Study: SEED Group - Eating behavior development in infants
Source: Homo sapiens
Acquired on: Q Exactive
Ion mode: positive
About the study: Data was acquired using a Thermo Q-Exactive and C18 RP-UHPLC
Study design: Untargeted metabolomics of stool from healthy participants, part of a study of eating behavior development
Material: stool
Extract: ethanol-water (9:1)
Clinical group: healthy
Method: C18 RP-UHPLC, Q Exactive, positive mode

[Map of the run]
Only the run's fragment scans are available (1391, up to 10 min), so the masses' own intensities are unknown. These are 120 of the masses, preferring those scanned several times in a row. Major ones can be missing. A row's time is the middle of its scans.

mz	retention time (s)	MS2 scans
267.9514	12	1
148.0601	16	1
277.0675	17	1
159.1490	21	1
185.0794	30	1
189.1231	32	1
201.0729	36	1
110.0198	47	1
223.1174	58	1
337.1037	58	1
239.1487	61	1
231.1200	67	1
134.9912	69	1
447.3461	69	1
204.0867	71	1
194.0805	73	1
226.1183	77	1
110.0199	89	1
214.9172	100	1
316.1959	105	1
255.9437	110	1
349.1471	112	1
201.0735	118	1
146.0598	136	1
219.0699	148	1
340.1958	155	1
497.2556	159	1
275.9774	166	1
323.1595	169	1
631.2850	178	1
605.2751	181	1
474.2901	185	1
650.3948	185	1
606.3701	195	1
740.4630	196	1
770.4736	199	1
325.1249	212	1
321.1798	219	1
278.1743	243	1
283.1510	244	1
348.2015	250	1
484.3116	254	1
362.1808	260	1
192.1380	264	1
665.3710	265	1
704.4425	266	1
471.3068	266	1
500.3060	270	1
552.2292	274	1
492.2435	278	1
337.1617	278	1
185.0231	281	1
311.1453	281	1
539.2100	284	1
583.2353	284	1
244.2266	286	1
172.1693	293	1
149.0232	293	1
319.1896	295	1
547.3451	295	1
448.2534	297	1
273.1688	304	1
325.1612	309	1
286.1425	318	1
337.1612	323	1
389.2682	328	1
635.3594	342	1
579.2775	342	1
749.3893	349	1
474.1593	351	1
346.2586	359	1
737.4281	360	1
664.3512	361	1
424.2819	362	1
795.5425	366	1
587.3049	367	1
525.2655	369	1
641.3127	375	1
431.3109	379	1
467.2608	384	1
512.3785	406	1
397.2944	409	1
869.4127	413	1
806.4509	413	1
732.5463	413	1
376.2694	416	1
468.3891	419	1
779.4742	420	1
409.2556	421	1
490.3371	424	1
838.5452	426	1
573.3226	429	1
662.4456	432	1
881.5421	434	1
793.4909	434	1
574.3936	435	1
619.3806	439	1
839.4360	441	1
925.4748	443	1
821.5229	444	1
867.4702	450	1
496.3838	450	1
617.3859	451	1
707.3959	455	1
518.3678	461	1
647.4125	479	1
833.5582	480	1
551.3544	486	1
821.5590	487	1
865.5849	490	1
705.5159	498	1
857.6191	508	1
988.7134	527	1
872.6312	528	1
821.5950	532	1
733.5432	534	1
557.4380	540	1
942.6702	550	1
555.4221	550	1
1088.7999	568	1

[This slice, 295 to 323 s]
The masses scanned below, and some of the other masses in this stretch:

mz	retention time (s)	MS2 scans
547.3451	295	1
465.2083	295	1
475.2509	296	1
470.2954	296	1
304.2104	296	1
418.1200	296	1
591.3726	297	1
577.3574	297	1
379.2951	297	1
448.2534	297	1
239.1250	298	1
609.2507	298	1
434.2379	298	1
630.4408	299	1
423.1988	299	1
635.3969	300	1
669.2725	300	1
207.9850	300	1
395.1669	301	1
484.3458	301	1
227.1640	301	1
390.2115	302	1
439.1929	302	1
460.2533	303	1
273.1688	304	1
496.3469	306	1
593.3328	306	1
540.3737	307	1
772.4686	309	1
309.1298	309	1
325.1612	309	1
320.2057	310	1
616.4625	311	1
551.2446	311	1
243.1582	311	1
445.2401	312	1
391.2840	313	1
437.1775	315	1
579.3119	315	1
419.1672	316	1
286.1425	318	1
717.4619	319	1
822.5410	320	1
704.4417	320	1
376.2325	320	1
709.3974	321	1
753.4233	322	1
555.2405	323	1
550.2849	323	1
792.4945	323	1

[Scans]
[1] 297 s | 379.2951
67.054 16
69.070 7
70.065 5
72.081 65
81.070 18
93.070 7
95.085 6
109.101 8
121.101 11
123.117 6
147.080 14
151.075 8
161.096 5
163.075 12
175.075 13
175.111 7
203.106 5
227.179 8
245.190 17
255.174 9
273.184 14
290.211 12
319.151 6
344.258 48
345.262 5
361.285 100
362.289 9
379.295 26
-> Ion C22H39N2O3+, likely [M+H]+ of C22H38N2O3; structure open. (p = 0.88).
Assigned peaks: 379.295: precursor; 361.285: C22H37N2O2+ (H2O lost); 344.258: C22H34NO2+ (H2O + NH3 lost); 290.211: C18H28NO2+ (C4H11NO lost); 245.190: C17H25O+; 203.106: C13H15O2+; 175.111: C12H15O+; 175.075: C11H11O2+; 163.075: C10H11O2+; 161.096: C11H13O+; 151.075: C9H11O2+; 147.080: C10H11O+; 123.117: C9H15+; 121.101: C9H13+; 109.101: C8H13+; 95.085: C7H11+; 93.070: C7H9+; 81.070: C6H9+; 72.081: C4H10N+; 70.065: C4H8N+; 69.070: C5H9+; 67.054: C5H7+

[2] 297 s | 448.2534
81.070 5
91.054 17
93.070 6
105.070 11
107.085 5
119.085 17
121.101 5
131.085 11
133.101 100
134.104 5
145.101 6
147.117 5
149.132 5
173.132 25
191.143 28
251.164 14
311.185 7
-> Ion C21H38NO9+, likely [M+NH4]+ of C21H34O9; structure open. (p = 0.97).
Assigned peaks: 311.185: C17H27O5+; 251.164: C15H23O3+; 191.143: C13H19O+; 173.132: C13H17+; 149.132: C11H17+; 147.117: C11H15+; 145.101: C11H13+; 131.085: C10H11+; 121.101: C9H13+; 119.085: C9H11+; 107.085: C8H11+; 105.070: C8H9+; 93.070: C7H9+; 91.054: C7H7+; 81.070: C6H9+

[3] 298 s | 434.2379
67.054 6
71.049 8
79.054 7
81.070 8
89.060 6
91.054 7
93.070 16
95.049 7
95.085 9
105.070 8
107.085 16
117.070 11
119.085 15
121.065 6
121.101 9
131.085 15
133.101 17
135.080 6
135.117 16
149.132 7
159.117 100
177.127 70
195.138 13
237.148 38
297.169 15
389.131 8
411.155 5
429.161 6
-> Ion C20H36NO9+, likely [M+NH4]+ of C20H32O9; structure open. (p = 0.98).
Assigned peaks: 297.169: C16H25O5+; 237.148: C14H21O3+; 195.138: C12H19O2+; 177.127: C12H17O+; 159.117: C12H15+; 149.132: C11H17+; 135.117: C10H15+; 135.080: C9H11O+; 131.085: C10H11+; 121.101: C9H13+; 121.065: C8H9O+; 119.085: C9H11+; 117.070: C9H9+; 107.085: C8H11+; 105.070: C8H9+; 95.085: C7H11+; 95.049: C6H7O+; 93.070: C7H9+; 91.054: C7H7+; 89.060: C4H9O2+; 81.070: C6H9+; 79.054: C6H7+; 71.049: C4H7O+; 67.054: C5H7+

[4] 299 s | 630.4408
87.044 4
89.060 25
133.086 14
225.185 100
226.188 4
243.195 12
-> Ion C30H64NO12+, likely [M+NH4]+ of C30H60O12; structure open. (p = 0.96).
Assigned peaks: 243.195: C14H27O3+; 225.185: C14H25O2+; 89.060: C4H9O2+; 87.044: C4H7O2+

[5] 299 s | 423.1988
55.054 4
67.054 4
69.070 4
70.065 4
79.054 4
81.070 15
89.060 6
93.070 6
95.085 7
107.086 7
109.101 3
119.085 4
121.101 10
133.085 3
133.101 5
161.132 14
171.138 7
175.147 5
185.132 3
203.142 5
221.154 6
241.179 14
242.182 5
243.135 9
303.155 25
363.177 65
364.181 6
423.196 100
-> Ion C20H32NaO8+, likely [M+Na]+ of C20H32O8; structure open. (p = 0.97).
Assigned peaks: 423.196: precursor; 363.177: C18H28NaO6+ (C2H4O2 lost); 303.155: C16H24NaO4+; 243.135: C14H20NaO2+; 241.179: C14H25O3+; 221.154: C14H21O2+; 203.142: C14H19O+; 185.132: C14H17+; 175.147: C13H19+; 171.138: C10H19O2+; 161.132: C12H17+; 121.101: C9H13+; 119.085: C9H11+; 109.101: C8H13+; 107.086: C8H11+; 95.085: C7H11+; 93.070: C7H9+; 89.060: C4H9O2+; 81.070: C6H9+; 79.054: C6H7+; 69.070: C5H9+; 67.054: C5H7+; 55.054: C4H7+

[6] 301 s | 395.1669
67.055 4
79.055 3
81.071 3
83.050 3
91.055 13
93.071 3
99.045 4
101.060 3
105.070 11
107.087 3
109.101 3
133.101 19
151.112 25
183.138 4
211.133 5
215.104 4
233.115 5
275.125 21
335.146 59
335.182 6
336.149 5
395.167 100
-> Ion C18H28NaO8+, likely [M+Na]+ of C18H28O8; structure open. (p = 0.98). Likely class: Carboxylic acids and derivatives.
Assigned peaks: 395.167: precursor; 335.146: C16H24NaO6+ (C2H4O2 lost); 275.125: C14H20NaO4+; 233.115: C12H18NaO3+; 215.104: C12H16NaO2+; 211.133: C12H19O3+; 183.138: C11H19O2+; 151.112: C10H15O+; 109.101: C8H13+; 105.070: C8H9+; 101.060: C5H9O2+

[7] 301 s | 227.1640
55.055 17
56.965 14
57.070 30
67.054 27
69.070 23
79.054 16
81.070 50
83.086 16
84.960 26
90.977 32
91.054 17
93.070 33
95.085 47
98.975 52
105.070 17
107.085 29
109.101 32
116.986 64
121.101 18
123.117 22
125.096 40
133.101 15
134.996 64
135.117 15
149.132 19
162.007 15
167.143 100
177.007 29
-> Composition C13H23O3+; not identified further. (p = 1.00).
Possible structures for C13H22O3 [M+H]+ (probability): 0.10 Methyl dihydrojasmonate, CCCCCC1C(=O)CCC1CC(=O)OC; 0.07 methyl 2-hexyl-3-oxocyclopentane-1-carboxylate, CCCCCCC1C(=O)CCC1C(=O)OC; 0.05 CC(=O)OCC12COC(C)(CC1C)CC2C; 0.78 other
Assigned peaks: 167.143: C11H19O+ (C2H4O2 lost); 149.132: C11H17+ (C2H6O3 lost); 135.117: C10H15+ (C3H8O3 lost); 125.096: C8H13O+; 123.117: C9H15+; 121.101: C9H13+; 109.101: C8H13+; 107.085: C8H11+; 105.070: C8H9+; 95.085: C7H11+; 93.070: C7H9+; 91.054: C7H7+; 83.086: C6H11+; 81.070: C6H9+; 79.054: C6H7+; 69.070: C5H9+; 67.054: C5H7+; 57.070: C4H9+; 55.055: C4H7+

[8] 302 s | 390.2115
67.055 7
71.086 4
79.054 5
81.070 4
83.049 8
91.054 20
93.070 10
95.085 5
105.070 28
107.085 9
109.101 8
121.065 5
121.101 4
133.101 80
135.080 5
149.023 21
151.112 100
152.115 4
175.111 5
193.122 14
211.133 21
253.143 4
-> Elutes with scan 6, and the two masses fit one molecule, C18H28O8, as [M+Na]+ there and [M+NH4]+ here. So this ion is probably C18H32NO8+.
Assigned peaks: 253.143: C14H21O4+; 211.133: C12H19O3+; 193.122: C12H17O2+; 175.111: C12H15O+; 151.112: C10H15O+; 149.023: C8H5O3+; 135.080: C9H11O+; 121.101: C9H13+; 121.065: C8H9O+; 109.101: C8H13+; 107.085: C8H11+; 105.070: C8H9+; 95.085: C7H11+; 93.070: C7H9+; 91.054: C7H7+; 83.049: C5H7O+; 81.070: C6H9+; 79.054: C6H7+; 71.086: C5H11+; 67.055: C5H7+

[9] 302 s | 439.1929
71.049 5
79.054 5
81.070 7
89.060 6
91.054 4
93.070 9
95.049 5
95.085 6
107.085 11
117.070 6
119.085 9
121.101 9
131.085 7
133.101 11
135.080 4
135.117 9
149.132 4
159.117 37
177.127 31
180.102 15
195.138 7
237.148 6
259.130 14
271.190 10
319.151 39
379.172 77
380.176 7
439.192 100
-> Elutes with scan 3, and together they fit one molecule, C20H32O9, as [M+NH4]+ there and [M+Na]+ here. The ion is then C20H32NaO9+.
Assigned peaks: 439.192: precursor; 379.172: C18H28NaO7+ (C2H4O2 lost); 319.151: C16H24NaO5+; 271.190: C15H27O4+; 259.130: C14H20NaO3+; 237.148: C14H21O3+; 195.138: C12H19O2+; 177.127: C12H17O+; 159.117: C12H15+; 149.132: C11H17+; 135.117: C10H15+; 135.080: C9H11O+; 131.085: C10H11+; 121.101: C9H13+; 119.085: C9H11+; 117.070: C9H9+; 107.085: C8H11+; 95.085: C7H11+; 95.049: C6H7O+; 93.070: C7H9+; 91.054: C7H7+; 89.060: C4H9O2+; 81.070: C6H9+; 79.054: C6H7+; 71.049: C4H7O+

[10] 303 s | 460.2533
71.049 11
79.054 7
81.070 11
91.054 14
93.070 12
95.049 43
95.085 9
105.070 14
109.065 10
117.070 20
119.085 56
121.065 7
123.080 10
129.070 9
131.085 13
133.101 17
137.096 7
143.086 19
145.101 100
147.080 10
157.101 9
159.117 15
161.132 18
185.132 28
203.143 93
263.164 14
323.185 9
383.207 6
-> Ion C22H38NO9+, likely [M+NH4]+ of C22H34O9; structure open. (p = 0.96).
Assigned peaks: 383.207: C20H31O7+ (C2H7NO2 lost); 323.185: C18H27O5+; 263.164: C16H23O3+; 203.143: C14H19O+; 185.132: C14H17+; 161.132: C12H17+; 159.117: C12H15+; 157.101: C12H13+; 147.080: C10H11O+; 145.101: C11H13+; 143.086: C11H11+; 137.096: C9H13O+; 131.085: C10H11+; 129.070: C10H9+; 123.080: C8H11O+; 121.065: C8H9O+; 119.085: C9H11+; 117.070: C9H9+; 109.065: C7H9O+; 105.070: C8H9+; 95.085: C7H11+; 95.049: C6H7O+; 93.070: C7H9+; 91.054: C7H7+; 81.070: C6H9+; 79.054: C6H7+; 71.049: C4H7O+

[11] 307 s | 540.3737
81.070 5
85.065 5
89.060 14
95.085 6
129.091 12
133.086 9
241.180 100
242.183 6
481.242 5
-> Ion C26H54NO10+, likely [M+NH4]+ of C26H50O10; structure open. (p = 0.96).
Assigned peaks: 241.180: C14H25O3+; 129.091: C7H13O2+; 95.085: C7H11+; 89.060: C4H9O2+; 85.065: C5H9O+; 81.070: C6H9+

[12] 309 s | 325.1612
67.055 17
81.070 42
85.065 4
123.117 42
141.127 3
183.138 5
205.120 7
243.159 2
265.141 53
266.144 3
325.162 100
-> Ion C15H26NaO6+, likely [M+Na]+ of C15H26O6; structure open. (p = 1.00). Likely class: Carboxylic acids and derivatives.
Possible structures for C15H26O6 [M+Na]+ (probability): 0.05 (3,6-diacetyloxy-2,4-dimethylheptyl) acetate, CC(=O)OCC(C)C(OC(C)=O)C(C)CC(C)OC(C)=O; 0.04 [(3R,4S,6R)-4,6-diacetyloxy-7-methyloctan-3-yl] acetate, CCC(OC(C)=O)C(CC(OC(C)=O)C(C)C)OC(C)=O; 0.03 CCCCCC(OC(C)=O)C(CCOC(C)=O)OC(C)=O (in silico); 0.88 other
Assigned peaks: 325.162: precursor; 265.141: C13H22NaO4+ (C2H4O2 lost); 243.159: C13H23O4+ (C2H3NaO2 lost); 205.120: C11H18NaO2+; 183.138: C11H19O2+; 141.127: C9H17O+; 123.117: C9H15+; 85.065: C5H9O+; 81.070: C6H9+; 67.055: C5H7+

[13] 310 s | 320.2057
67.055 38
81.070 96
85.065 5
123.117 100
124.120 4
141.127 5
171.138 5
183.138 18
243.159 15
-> Elutes with scan 12, and the two masses fit one molecule, C15H26O6, as [M+Na]+ there and [M+NH4]+ here. That would make the ion C15H30NO6+.
Assigned peaks: 243.159: C13H23O4+ (C2H7NO2 lost); 183.138: C11H19O2+; 171.138: C10H19O2+; 141.127: C9H17O+; 123.117: C9H15+; 85.065: C5H9O+; 81.070: C6H9+; 67.055: C5H7+

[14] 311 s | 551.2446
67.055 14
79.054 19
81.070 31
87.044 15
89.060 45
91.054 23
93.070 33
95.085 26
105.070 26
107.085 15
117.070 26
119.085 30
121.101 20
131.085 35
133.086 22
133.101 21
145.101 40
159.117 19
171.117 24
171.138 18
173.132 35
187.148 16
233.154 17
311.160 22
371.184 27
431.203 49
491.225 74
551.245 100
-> Ion C26H40NaO11+, likely [M+Na]+ of C26H40O11; structure open. (p = 0.96).
Assigned peaks: 551.245: precursor; 491.225: C24H36NaO9+ (C2H4O2 lost); 431.203: C22H32NaO7+; 371.184: C20H28NaO5+; 311.160: C18H24NaO3+; 233.154: C15H21O2+; 187.148: C14H19+; 173.132: C13H17+; 171.138: C10H19O2+; 171.117: C13H15+; 159.117: C12H15+; 145.101: C11H13+; 131.085: C10H11+; 121.101: C9H13+; 119.085: C9H11+; 117.070: C9H9+; 107.085: C8H11+; 105.070: C8H9+; 95.085: C7H11+; 93.070: C7H9+; 91.054: C7H7+; 89.060: C4H9O2+; 87.044: C4H7O2+; 81.070: C6H9+; 79.054: C6H7+; 67.055: C5H7+

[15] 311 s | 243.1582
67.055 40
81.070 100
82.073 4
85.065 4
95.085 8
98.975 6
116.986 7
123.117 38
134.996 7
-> Composition C13H23O4+; not identified further. (p = 1.00).
Possible structures for C13H22O4 [M+H]+ (probability): 0.08 O=C(CCCCCCCC1CO1)OCC1CO1 (in silico); 0.92 other
Assigned peaks: 123.117: C9H15+; 95.085: C7H11+; 85.065: C5H9O+; 81.070: C6H9+; 67.055: C5H7+

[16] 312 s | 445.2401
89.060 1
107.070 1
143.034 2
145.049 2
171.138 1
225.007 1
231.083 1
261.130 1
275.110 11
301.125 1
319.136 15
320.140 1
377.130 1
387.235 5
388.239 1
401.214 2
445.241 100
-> Ion C20H38NaO9+, likely [M+Na]+ of C20H38O9; structure open. (p = 0.99). Likely class: Carboxylic acids and derivatives.
Possible structures for C20H38O9 [M+Na]+ (probability): 0.49 CCCCCCCC(=O)OCCOCCOCCOCCOCCOCC(=O)O; 0.22 CCCCC(CC)C(=O)OCCOCCOCCOCCOCCOCC(=O)O; 0.29 other
Assigned peaks: 445.241: precursor; 401.214: C18H34NaO8+ (C2H4O lost); 387.235: C18H36NaO7+ (C2H2O2 lost); 319.136: C12H24NaO8+; 301.125: C12H22NaO7+; 275.110: C10H20NaO7+; 261.130: C10H22NaO6+; 231.083: C8H16NaO6+; 171.138: C10H19O2+; 145.049: C6H9O4+; 143.034: C6H7O4+; 107.070: C4H11O3+; 89.060: C4H9O2+

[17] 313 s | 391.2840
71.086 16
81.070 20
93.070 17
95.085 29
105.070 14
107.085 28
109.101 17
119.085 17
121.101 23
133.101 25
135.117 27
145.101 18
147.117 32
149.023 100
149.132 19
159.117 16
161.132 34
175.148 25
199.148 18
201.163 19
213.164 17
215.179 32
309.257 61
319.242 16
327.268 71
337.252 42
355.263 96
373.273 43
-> Composition C24H39O4+; not identified further. (p = 1.00).
Assigned peaks: 373.273: C24H37O3+ (H2O lost); 355.263: C24H35O2+ (2 H2O lost); 337.252: C24H33O+ (3 H2O lost); 327.268: C23H35O+ (CH2O2 + H2O lost); 319.242: C24H31+; 309.257: C23H33+; 215.179: C16H23+; 213.164: C16H21+; 201.163: C15H21+; 199.148: C15H19+; 175.148: C13H19+; 161.132: C12H17+; 159.117: C12H15+; 149.132: C11H17+; 149.023: C8H5O3+; 147.117: C11H15+; 145.101: C11H13+; 135.117: C10H15+; 121.101: C9H13+; 119.085: C9H11+; 109.101: C8H13+; 107.085: C8H11+; 105.070: C8H9+; 95.085: C7H11+; 93.070: C7H9+; 81.070: C6H9+; 71.086: C5H11+

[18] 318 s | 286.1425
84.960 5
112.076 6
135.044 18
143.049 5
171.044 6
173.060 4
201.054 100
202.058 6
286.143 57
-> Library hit: Piperine; C17H19NO3; [M+H]+; O=C(C=CC=Cc1ccc2c(c1)OCO2)N1CCCCC1.
Assigned peaks: 286.143: precursor; 201.054: C12H9O3+ from *C(=O)C=CC=Cc1ccc2c(c1)OCO2; 173.060: C11H9O2+ from *C=CC=Cc1ccc2c(c1)OCO2; 171.044: C11H7O2+; 143.049: C10H7O+; 135.044: C8H7O2+; 112.076: C6H10NO+ from *C(=O)N1CCCCC1

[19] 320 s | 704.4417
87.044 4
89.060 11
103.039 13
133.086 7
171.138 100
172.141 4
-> [M+NH4]+ of C32H62O15; best candidate, uncertain: CCCCCCCC(=O)OCCOCCOCCOCCOCCOCCOCCOCCOCCOCCOCCOCC(=O)O. (p = 0.54). Likely class: Carboxylic acids and derivatives.
Possible structures for C32H62O15 [M+NH4]+ (probability): 0.54 CCCCCCCC(=O)OCCOCCOCCOCCOCCOCCOCCOCCOCCOCCOCCOCC(=O)O; 0.03 CCCCCCCC(=O)OCCOC(=O)COCCOCCOCCOCCOCCOCCOCCOCCOCCOCCO (in silico); 0.43 other
Assigned peaks: 171.138: C10H19O2+; 103.039: C4H7O3+; 89.060: C4H9O2+; 87.044: C4H7O2+

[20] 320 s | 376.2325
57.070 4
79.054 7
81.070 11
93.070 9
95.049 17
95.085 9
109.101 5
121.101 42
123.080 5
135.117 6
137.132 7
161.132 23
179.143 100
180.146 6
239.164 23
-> Ion C18H34NO7+, likely [M+NH4]+ of C18H30O7; structure open. (p = 0.96).
Assigned peaks: 239.164: C14H23O3+; 179.143: C12H19O+; 161.132: C12H17+; 137.132: C10H17+; 135.117: C10H15+; 123.080: C8H11O+; 121.101: C9H13+; 109.101: C8H13+; 95.085: C7H11+; 95.049: C6H7O+; 93.070: C7H9+; 81.070: C6H9+; 79.054: C6H7+; 57.070: C4H9+

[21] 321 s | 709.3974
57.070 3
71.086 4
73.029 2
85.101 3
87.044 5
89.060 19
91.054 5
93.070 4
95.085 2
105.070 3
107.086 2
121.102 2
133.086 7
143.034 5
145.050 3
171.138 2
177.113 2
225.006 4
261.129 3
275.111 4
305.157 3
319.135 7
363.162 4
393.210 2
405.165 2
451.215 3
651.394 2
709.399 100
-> Appears at about the same time as scan 19, and together they fit one molecule, C32H62O15, as [M+NH4]+ there and [M+Na]+ here. So this ion is probably C32H62NaO15+.
Assigned peaks: 709.399: precursor; 363.162: C14H28NaO9+; 319.135: C12H24NaO8+; 305.157: C12H26NaO7+; 275.111: C10H20NaO7+; 177.113: C8H17O4+; 171.138: C10H19O2+; 145.050: C6H9O4+; 143.034: C6H7O4+; 121.102: C9H13+; 107.086: C8H11+; 105.070: C8H9+; 95.085: C7H11+; 93.070: C7H9+; 91.054: C7H7+; 89.060: C4H9O2+; 87.044: C4H7O2+; 85.101: C6H13+; 73.029: C3H5O2+; 71.086: C5H11+; 57.070: C4H9+

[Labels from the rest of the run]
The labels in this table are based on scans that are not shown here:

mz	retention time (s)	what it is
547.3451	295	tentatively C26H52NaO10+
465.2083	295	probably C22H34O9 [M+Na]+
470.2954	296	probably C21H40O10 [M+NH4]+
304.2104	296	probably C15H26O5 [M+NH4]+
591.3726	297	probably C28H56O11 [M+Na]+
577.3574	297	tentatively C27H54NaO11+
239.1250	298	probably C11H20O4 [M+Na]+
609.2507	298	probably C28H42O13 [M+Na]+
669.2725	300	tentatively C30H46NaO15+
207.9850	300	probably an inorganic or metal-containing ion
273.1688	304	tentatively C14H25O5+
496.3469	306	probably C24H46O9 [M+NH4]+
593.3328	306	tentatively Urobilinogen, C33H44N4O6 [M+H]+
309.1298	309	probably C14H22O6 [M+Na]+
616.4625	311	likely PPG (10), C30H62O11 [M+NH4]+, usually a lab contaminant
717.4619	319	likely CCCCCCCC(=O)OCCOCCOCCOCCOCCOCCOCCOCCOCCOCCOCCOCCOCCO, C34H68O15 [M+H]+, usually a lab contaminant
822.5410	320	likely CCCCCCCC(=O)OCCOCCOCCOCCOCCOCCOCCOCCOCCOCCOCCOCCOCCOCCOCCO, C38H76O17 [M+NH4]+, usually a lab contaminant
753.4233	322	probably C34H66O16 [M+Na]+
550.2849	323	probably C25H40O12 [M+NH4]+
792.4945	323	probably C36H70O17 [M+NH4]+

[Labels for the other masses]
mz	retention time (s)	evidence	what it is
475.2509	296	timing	probably [M+Na]+ of the molecule that gives 470.2954 (C21H40O10)
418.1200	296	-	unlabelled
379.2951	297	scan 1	probably C22H38N2O3 [M+H]+
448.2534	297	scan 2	probably C21H34O9 [M+NH4]+
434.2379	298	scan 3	probably C20H32O9 [M+NH4]+
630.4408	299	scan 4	probably C30H60O12 [M+NH4]+
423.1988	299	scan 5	probably C20H32O8 [M+Na]+
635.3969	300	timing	probably [M+Na]+ of the molecule that gives 630.4408 (C30H60O12)
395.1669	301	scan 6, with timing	probably [M+Na]+ of the molecule that gives 390.2115 (C18H28O8)
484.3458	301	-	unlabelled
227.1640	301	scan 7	C13H23O3+
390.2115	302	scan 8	probably C18H28O8 [M+NH4]+
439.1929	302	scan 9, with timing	probably [M+Na]+ of the molecule that gives 434.2379 (C20H32O9)
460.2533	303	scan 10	probably C22H34O9 [M+NH4]+
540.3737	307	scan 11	probably C26H50O10 [M+NH4]+
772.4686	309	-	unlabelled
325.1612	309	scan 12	probably C15H26O6 [M+Na]+
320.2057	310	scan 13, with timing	probably [M+NH4]+ of the molecule that gives 325.1612 (C15H26O6)
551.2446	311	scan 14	probably C26H40O11 [M+Na]+
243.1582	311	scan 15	C13H23O4+
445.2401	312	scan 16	probably C20H38O9 [M+Na]+
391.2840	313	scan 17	C24H39O4+
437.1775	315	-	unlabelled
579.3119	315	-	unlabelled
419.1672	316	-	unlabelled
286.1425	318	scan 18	putatively Piperine, C17H19NO3 [M+H]+
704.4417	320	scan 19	tentatively CCCCCCCC(=O)OCCOCCOCCOCCOCCOCCOCCOCCOCCOCCOCCOCC(=O)O, C32H62O15 [M+NH4]+, usually a lab contaminant
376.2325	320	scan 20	probably C18H30O7 [M+NH4]+
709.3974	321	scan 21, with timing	probably [M+Na]+ of the molecule that gives 704.4417 (C32H62O15), usually a lab contaminant
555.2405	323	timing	probably [M+Na]+ of the molecule that gives 550.2849 (C25H40O12)

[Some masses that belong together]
- At 296 s, 2 masses probably come from one molecule, C21H40O10: 470.2954 [M+NH4]+ and 475.2509 [M+Na]+.
- At 298 s, 2 masses probably come from one molecule, C20H32O9: 434.2379 [M+NH4]+ and 439.1929 [M+Na]+.
- At 299 s, 2 masses probably come from one molecule, C30H60O12: 630.4408 [M+NH4]+ and 635.3969 [M+Na]+.
- At 302 s, 2 masses probably come from one molecule, C18H28O8: 390.2115 [M+NH4]+ and 395.1669 [M+Na]+.
- At 309 s, 2 masses probably come from one molecule, C15H26O6: 325.1612 [M+Na]+ and 320.2057 [M+NH4]+.
- At 320 s, 2 masses probably come from one molecule, tentatively CCCCCCCC(=O)OCCOCCOCCOCCOCCOCCOCCOCCOCCOCCOCCOCC(=O)O (C32H62O15), usually a lab contaminant: 704.4417 [M+NH4]+ and 709.3974 [M+Na]+.
- At 323 s, 2 masses probably come from one molecule, C25H40O12: 550.2849 [M+NH4]+ and 555.2405 [M+Na]+.